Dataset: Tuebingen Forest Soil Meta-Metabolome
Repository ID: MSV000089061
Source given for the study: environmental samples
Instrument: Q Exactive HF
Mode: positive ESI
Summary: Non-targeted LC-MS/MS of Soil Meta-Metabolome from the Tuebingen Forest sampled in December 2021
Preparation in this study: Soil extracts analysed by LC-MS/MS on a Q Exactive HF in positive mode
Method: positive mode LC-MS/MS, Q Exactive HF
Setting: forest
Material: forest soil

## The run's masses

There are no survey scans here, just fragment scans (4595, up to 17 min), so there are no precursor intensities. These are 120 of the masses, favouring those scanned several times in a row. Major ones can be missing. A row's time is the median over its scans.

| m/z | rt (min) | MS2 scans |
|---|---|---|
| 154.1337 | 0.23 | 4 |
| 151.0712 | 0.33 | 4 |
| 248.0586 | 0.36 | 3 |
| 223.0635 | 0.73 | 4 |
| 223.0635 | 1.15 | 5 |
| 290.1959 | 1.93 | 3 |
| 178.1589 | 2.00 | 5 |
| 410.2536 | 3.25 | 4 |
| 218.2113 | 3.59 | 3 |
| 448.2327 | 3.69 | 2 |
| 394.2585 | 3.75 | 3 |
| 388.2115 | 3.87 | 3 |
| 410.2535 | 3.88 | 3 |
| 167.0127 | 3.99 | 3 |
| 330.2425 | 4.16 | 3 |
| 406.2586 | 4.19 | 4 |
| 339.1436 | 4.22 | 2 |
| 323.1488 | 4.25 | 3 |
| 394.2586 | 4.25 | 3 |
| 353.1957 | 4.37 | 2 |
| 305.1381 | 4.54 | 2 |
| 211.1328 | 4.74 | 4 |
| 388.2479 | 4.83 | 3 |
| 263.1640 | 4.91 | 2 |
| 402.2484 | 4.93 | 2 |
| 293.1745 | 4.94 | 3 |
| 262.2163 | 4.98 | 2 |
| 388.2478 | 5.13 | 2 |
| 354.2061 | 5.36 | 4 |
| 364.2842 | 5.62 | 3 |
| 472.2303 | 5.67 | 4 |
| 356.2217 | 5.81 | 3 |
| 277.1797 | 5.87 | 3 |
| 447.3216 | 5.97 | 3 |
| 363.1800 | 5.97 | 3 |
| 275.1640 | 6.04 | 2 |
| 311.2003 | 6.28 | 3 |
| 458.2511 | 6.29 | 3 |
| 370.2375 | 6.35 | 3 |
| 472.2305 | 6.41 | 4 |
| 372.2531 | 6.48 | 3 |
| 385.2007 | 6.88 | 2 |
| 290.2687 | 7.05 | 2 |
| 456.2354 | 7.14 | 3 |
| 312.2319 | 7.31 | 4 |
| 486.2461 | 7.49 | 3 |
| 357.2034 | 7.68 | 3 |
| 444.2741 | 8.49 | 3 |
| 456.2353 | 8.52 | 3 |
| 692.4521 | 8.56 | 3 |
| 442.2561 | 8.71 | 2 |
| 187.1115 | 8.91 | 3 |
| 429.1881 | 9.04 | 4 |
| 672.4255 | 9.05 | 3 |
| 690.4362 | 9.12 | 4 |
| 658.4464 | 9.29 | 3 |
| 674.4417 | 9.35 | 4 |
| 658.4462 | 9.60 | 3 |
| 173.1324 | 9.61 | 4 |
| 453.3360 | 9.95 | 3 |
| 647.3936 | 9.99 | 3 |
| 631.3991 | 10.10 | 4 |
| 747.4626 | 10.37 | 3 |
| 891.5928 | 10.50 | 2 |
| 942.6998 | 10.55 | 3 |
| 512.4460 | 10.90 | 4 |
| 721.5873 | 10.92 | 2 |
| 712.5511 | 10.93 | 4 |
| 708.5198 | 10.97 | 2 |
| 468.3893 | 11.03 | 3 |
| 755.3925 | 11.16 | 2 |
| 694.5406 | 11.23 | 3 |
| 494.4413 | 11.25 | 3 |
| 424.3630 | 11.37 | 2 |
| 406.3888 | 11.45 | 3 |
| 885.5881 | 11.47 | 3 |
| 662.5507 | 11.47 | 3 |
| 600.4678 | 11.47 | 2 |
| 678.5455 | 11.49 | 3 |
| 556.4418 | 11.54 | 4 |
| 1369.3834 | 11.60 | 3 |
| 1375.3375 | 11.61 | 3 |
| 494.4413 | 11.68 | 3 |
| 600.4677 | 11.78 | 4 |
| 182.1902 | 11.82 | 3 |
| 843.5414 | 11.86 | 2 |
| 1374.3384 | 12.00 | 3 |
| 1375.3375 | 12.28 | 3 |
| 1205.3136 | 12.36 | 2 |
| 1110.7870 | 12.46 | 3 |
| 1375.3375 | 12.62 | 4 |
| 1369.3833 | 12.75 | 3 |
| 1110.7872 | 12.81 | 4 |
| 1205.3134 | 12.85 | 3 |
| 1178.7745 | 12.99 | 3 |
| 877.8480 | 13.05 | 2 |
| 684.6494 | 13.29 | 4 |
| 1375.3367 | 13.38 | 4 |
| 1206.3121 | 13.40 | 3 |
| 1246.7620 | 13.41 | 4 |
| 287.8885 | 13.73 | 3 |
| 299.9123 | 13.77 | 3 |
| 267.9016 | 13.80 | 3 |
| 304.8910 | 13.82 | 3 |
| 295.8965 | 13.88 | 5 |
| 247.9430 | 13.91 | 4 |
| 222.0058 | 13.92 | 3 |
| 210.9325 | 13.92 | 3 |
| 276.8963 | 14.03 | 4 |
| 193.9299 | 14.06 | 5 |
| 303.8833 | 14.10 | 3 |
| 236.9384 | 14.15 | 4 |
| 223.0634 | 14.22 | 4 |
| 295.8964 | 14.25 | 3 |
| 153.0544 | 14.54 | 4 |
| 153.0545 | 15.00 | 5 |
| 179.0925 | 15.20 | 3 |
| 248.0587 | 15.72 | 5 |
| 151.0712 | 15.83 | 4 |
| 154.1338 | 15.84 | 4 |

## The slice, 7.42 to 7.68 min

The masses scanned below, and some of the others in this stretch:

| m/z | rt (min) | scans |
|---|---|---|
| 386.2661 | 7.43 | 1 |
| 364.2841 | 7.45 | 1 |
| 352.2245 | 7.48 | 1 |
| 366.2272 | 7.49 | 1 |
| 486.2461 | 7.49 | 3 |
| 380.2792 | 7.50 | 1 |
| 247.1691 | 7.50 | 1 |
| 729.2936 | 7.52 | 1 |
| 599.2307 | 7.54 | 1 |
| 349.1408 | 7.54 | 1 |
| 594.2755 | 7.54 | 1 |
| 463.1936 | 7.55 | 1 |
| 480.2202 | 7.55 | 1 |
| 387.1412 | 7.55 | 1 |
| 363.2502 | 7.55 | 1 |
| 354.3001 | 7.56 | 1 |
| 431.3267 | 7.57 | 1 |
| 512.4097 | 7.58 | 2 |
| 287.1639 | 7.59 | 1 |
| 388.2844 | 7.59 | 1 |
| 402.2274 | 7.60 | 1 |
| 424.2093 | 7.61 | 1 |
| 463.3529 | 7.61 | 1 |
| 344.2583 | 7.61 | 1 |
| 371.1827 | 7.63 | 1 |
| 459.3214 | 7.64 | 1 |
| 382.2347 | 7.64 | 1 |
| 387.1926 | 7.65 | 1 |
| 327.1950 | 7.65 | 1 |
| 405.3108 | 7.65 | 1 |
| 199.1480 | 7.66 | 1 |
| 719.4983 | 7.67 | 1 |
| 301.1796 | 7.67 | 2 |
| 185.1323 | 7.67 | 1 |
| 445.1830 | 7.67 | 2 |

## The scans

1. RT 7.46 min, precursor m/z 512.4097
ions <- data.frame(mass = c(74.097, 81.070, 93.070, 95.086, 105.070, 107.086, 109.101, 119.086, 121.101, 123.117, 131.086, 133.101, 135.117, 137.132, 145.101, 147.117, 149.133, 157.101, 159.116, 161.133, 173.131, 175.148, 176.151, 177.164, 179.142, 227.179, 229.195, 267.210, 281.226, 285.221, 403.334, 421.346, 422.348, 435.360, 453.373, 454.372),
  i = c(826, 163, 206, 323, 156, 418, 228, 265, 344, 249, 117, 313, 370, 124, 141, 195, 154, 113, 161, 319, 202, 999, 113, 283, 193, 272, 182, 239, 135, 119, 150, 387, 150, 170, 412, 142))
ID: Likely formula C33H53NO3 ([M+H]+, ion C33H54NO3+). Confidence 0.77.
Peaks:
- 453.373 C31H49O2+ (loss of C2H5NO)
- 421.346 C30H45O+ (loss of C3H9NO2)
- 285.221 C20H29O+
- 281.226 C21H29+
- 267.210 C20H27+
- 229.195 C17H25+
- 227.179 C17H23+
- 179.142 C12H19O+
- 177.164 C13H21+
- 175.148 C13H19+
- 161.133 C12H17+
- 157.101 C12H13+
- 149.133 C11H17+
- 137.132 C10H17+
- 123.117 C9H15+
- 119.086 C9H11+
- 109.101 C8H13+
- 107.086 C8H11+
- 105.070 C8H9+
- 95.086 C7H11+
- 93.070 C7H9+
- 81.070 C6H9+
- 74.097 C4H12N+

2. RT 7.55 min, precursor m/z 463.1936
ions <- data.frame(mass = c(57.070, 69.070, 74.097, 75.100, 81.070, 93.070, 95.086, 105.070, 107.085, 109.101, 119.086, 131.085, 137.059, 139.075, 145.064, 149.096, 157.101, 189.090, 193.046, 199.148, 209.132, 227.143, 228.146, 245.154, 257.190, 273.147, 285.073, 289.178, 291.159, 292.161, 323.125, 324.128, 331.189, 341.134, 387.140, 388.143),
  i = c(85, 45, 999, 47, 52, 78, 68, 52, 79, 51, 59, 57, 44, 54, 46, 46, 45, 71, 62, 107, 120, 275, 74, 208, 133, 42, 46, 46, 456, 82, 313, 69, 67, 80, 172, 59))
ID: Best ion formula, uncertain: C22H32NaO9+. This ion alone may not settle the call.

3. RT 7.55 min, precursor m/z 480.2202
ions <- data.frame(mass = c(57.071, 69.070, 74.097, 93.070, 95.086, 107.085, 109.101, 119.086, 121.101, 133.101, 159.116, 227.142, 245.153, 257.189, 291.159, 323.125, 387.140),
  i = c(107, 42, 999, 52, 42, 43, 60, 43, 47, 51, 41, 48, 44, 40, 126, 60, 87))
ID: By mass alone: 109.101 C8H13+, 93.070 C7H9+. No confident formula. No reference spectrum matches.

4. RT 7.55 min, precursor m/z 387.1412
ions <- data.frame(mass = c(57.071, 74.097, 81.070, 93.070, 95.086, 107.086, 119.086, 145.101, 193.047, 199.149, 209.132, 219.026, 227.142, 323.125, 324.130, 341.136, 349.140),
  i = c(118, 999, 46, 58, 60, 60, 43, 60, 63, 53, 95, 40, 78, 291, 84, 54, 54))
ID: Mass differences fit CH2O2 + H2O to 323.125. By mass alone: 107.086 C8H11+, 95.086 C7H11+, 93.070 C7H9+. No confident formula. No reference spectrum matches.

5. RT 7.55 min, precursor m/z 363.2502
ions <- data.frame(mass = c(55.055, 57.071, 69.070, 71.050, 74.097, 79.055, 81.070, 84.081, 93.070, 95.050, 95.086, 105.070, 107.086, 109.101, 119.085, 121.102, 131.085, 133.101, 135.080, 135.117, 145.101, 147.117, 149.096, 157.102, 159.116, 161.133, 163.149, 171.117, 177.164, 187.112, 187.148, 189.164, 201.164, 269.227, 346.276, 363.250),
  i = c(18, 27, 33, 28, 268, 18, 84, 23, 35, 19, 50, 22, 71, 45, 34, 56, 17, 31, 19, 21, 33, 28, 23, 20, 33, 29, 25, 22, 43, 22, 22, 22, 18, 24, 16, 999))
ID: Likely formula C20H36O4 ([M+Na]+, ion C20H36NaO4+). Confidence 0.90.
Peaks:
- 363.250 C20H36NaO4+ precursor
- 269.227 C20H29+
- 189.164 C14H21+
- 187.148 C14H19+
- 187.112 C13H15O+
- 177.164 C13H21+
- 163.149 C12H19+
- 161.133 C12H17+
- 157.102 C12H13+
- 149.096 C10H13O+
- 135.080 C9H11O+
- 119.085 C9H11+
- 109.101 C8H13+
- 107.086 C8H11+
- 105.070 C8H9+
- 95.086 C7H11+
- 95.050 C6H7O+
- 93.070 C7H9+
- 81.070 C6H9+
- 79.055 C6H7+
- 71.050 C4H7O+
- 69.070 C5H9+
- 57.071 C4H9+
- 55.055 C4H7+

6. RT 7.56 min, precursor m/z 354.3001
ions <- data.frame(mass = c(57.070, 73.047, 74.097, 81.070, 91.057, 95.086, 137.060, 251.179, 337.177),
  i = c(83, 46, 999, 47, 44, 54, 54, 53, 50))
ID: The ion is C21H40NO3+. Confidence 1.00.
Peaks:
- 137.060 C8H9O2+
- 95.086 C7H11+
- 81.070 C6H9+
- 57.070 C4H9+

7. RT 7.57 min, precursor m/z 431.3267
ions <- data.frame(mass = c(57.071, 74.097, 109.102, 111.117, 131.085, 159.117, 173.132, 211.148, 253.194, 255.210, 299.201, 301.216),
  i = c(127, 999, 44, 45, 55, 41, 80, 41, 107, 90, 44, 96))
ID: Best ion formula, uncertain: C26H43N2O3+. Confidence 0.53.
Peaks:
- 301.216 C20H29O2+
- 299.201 C20H27O2+
- 255.210 C19H27+
- 253.194 C19H25+
- 211.148 C16H19+
- 111.117 C8H15+
- 109.102 C8H13+
- 74.097 C4H12N+
- 57.071 C4H9+

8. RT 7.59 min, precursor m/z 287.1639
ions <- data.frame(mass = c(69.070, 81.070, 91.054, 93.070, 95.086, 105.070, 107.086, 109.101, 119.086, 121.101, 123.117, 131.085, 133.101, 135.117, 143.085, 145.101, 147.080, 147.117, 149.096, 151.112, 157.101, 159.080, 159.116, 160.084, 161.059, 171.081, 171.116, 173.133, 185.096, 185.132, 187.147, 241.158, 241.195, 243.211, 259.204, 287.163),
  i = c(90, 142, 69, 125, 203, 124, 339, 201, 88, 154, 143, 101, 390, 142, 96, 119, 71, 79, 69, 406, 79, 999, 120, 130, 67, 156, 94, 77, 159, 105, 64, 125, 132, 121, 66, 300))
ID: The ion is C18H23O3+. Confidence 1.00. Likely class: Prenol lipids.
Peaks:
- 287.163 C18H23O3+ precursor
- 241.158 C17H21O+ (loss of CH2O2)
- 187.147 C14H19+
- 185.132 C14H17+
- 185.096 C13H13O+
- 171.081 C12H11O+
- 161.059 C10H9O2+
- 159.080 C11H11O+
- 157.101 C12H13+
- 151.112 C10H15O+
- 149.096 C10H13O+
- 147.080 C10H11O+
- 143.085 C11H11+
- 123.117 C9H15+
- 119.086 C9H11+
- 109.101 C8H13+
- 107.086 C8H11+
- 105.070 C8H9+
- 95.086 C7H11+
- 93.070 C7H9+
- 91.054 C7H7+
- 81.070 C6H9+
- 69.070 C5H9+

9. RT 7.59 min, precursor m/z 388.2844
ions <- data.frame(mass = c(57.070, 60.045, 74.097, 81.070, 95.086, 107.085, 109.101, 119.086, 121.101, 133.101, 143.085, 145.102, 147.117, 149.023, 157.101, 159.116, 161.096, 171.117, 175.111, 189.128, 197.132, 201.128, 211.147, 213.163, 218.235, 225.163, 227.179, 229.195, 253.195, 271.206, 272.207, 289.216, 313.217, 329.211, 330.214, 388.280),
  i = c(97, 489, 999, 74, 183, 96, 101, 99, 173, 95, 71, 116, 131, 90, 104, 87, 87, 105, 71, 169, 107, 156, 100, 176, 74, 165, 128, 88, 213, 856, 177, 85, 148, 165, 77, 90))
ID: Best ion formula, uncertain: C24H38NO3+. Confidence 0.75.
Peaks:
- 329.211 C21H29O3+ (loss of C3H9N)
- 313.217 C21H29O2+ (loss of C3H9NO)
- 289.216 C19H29O2+ (loss of C5H9NO)
- 271.206 C19H27O+
- 253.195 C19H25+
- 229.195 C17H25+
- 227.179 C17H23+
- 225.163 C17H21+
- 213.163 C16H21+
- 201.128 C14H17O+
- 197.132 C15H17+
- 189.128 C13H17O+
- 175.111 C12H15O+
- 161.096 C11H13O+
- 157.101 C12H13+
- 149.023 C8H5O3+
- 143.085 C11H11+
- 119.086 C9H11+
- 109.101 C8H13+
- 107.085 C8H11+
- 95.086 C7H11+
- 81.070 C6H9+
- 74.097 C4H12N+
- 60.045 C2H6NO+
- 57.070 C4H9+

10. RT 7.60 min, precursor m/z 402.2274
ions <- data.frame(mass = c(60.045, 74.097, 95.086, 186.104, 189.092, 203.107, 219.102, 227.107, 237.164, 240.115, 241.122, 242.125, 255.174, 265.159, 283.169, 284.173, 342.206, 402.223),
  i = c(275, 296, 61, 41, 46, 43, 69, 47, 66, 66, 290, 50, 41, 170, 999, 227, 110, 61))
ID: Likely formula C23H31NO5 ([M+H]+, ion C23H32NO5+). Confidence 0.77.
Peaks:
- 342.206 C21H28NO3+ (loss of C2H4O2)
- 283.169 C19H23O2+
- 265.159 C19H21O+
- 255.174 C18H23O+
- 241.122 C16H17O2+
- 237.164 C18H21+
- 227.107 C15H15O2+
- 219.102 C13H15O3+
- 203.107 C13H15O2+
- 189.092 C12H13O2+
- 95.086 C7H11+
- 74.097 C4H12N+
- 60.045 C2H6NO+

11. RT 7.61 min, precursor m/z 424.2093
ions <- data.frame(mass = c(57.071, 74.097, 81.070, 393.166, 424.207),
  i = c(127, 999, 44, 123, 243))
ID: Appears at about the same time as scan 10, and the two masses fit one molecule, C23H31NO5, as [M+H]+ there and [M+Na]+ here. The ion is then C23H31NNaO5+.
Peaks:
- 424.207 C23H31NNaO5+ precursor
- 81.070 C6H9+
- 74.097 C4H12N+
- 57.071 C4H9+

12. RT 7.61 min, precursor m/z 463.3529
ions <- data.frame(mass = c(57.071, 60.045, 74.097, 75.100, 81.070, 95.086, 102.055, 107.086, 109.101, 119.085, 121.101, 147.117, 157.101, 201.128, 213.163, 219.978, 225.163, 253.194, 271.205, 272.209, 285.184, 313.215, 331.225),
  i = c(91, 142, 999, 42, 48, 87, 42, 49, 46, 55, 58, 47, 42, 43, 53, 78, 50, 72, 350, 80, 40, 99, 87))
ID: By mass alone: 119.085 C9H11+. No confident formula. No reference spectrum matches.

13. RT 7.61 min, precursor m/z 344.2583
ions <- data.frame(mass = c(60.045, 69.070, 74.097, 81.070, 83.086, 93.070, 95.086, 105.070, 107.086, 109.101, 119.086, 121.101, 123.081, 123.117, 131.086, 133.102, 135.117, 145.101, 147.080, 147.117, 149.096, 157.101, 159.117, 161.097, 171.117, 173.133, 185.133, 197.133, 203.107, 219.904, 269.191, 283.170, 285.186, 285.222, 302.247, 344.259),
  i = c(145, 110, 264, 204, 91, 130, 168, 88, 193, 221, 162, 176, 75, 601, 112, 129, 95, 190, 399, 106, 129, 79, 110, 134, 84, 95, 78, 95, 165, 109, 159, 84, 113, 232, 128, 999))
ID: Likely formula C22H33NO2 ([M+H]+, ion C22H34NO2+). Confidence 0.74.
Peaks:
- 344.259 C22H34NO2+ precursor
- 302.247 C20H32NO+ (loss of C2H2O)
- 285.222 C20H29O+ (loss of C2H5NO)
- 269.191 C19H25O+ (loss of C3H9NO)
- 203.107 C13H15O2+
- 197.133 C15H17+
- 185.133 C14H17+
- 161.097 C11H13O+
- 157.101 C12H13+
- 149.096 C10H13O+
- 147.080 C10H11O+
- 123.117 C9H15+
- 123.081 C8H11O+
- 119.086 C9H11+
- 109.101 C8H13+
- 107.086 C8H11+
- 105.070 C8H9+
- 95.086 C7H11+
- 93.070 C7H9+
- 83.086 C6H11+
- 81.070 C6H9+
- 74.097 C4H12N+
- 69.070 C5H9+
- 60.045 C2H6NO+

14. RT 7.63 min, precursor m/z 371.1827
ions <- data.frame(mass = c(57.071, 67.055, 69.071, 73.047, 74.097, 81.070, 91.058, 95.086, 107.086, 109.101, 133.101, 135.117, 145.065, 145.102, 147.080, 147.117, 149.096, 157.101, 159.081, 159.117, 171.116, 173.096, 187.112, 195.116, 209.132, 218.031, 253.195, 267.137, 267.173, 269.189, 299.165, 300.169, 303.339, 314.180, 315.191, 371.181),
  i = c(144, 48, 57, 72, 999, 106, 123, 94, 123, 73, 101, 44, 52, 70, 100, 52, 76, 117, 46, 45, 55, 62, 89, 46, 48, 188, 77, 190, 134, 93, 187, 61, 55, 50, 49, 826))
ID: Best ion formula, uncertain: C20H28NaO5+. This scan alone may not settle the call.

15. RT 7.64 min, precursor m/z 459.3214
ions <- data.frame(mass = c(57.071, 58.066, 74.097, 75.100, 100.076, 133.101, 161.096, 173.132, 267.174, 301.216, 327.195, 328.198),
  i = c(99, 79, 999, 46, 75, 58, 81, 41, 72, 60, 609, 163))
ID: By mass alone: 161.096 C11H13O+, 100.076 C5H10NO+. No confident formula. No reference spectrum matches.

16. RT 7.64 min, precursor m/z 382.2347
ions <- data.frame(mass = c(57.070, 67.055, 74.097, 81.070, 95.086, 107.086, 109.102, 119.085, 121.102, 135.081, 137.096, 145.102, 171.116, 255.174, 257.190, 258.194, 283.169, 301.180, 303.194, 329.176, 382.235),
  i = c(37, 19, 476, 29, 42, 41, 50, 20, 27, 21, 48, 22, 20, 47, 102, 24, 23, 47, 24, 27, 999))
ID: Likely formula C22H33NO3 ([M+Na]+, ion C22H33NNaO3+). Confidence 0.82.
Peaks:
- 382.235 C22H33NNaO3+ precursor
- 303.194 C17H28NaO3+ (loss of C5H5N)
- 301.180 C19H25O3+ (loss of C3H8NNa)
- 283.169 C19H23O2+
- 257.190 C18H25O+
- 255.174 C18H23O+
- 137.096 C9H13O+
- 135.081 C9H11O+
- 119.085 C9H11+
- 109.102 C8H13+
- 107.086 C8H11+
- 95.086 C7H11+
- 81.070 C6H9+
- 74.097 C4H12N+
- 67.055 C5H7+
- 57.070 C4H9+
Candidates for C22H33NO3 [M+Na]+, with the chance of each:
- CC(=O)NC1CCC2(C)C(=CCC3C2CCC2(C)C(C(=O)O)CCC32)C1: 0.16
- CC1(C(=O)O)CCCC2(C)C3CC4C#CC3(CCC12)CC4C[N+](C)(C)[O-]: 0.09
- something else: 0.75

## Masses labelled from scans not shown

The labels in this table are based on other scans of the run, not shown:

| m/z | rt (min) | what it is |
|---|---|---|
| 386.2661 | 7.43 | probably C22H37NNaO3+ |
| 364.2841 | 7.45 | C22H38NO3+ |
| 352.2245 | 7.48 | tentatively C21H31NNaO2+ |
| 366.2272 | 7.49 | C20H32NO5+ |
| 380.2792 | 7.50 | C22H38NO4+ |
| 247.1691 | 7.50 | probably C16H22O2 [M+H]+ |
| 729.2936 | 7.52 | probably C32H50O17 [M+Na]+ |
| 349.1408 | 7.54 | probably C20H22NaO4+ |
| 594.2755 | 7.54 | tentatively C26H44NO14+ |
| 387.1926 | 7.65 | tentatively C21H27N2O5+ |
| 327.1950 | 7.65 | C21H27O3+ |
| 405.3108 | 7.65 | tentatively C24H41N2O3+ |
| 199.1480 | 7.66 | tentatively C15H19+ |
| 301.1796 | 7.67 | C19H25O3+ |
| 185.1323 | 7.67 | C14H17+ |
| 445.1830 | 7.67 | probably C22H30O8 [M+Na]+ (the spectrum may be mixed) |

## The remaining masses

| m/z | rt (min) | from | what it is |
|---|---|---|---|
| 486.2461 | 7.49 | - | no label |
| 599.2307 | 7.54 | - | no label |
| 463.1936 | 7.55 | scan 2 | tentatively C22H32NaO9+ |
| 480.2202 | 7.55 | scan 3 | no label |
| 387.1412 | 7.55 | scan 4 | no label |
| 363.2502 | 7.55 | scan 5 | probably C20H36O4 [M+Na]+ |
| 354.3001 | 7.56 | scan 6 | C21H40NO3+ |
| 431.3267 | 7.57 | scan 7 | tentatively C26H43N2O3+ |
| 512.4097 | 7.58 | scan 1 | probably C33H53NO3 [M+H]+ |
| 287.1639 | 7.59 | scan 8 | C18H23O3+ |
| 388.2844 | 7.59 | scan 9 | tentatively C24H38NO3+ |
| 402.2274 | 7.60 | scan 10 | probably C23H31NO5 [M+H]+ |
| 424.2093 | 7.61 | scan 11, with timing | probably [M+Na]+ of the molecule that gives 402.2274 (C23H31NO5) |
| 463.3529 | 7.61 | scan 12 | no label |
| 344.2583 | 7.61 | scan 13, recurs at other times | probably C22H33NO2 [M+H]+ (perhaps background, or a peak's tail) |
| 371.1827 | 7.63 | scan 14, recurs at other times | tentatively C20H28NaO5+ (perhaps background, or a peak's tail) |
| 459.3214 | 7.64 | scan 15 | no label |
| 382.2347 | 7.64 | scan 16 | probably C22H33NO3 [M+Na]+ |
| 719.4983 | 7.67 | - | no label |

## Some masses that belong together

- At 7.60 min, 2 masses probably come from one molecule, C23H31NO5: 402.2274 [M+H]+ and 424.2093 [M+Na]+.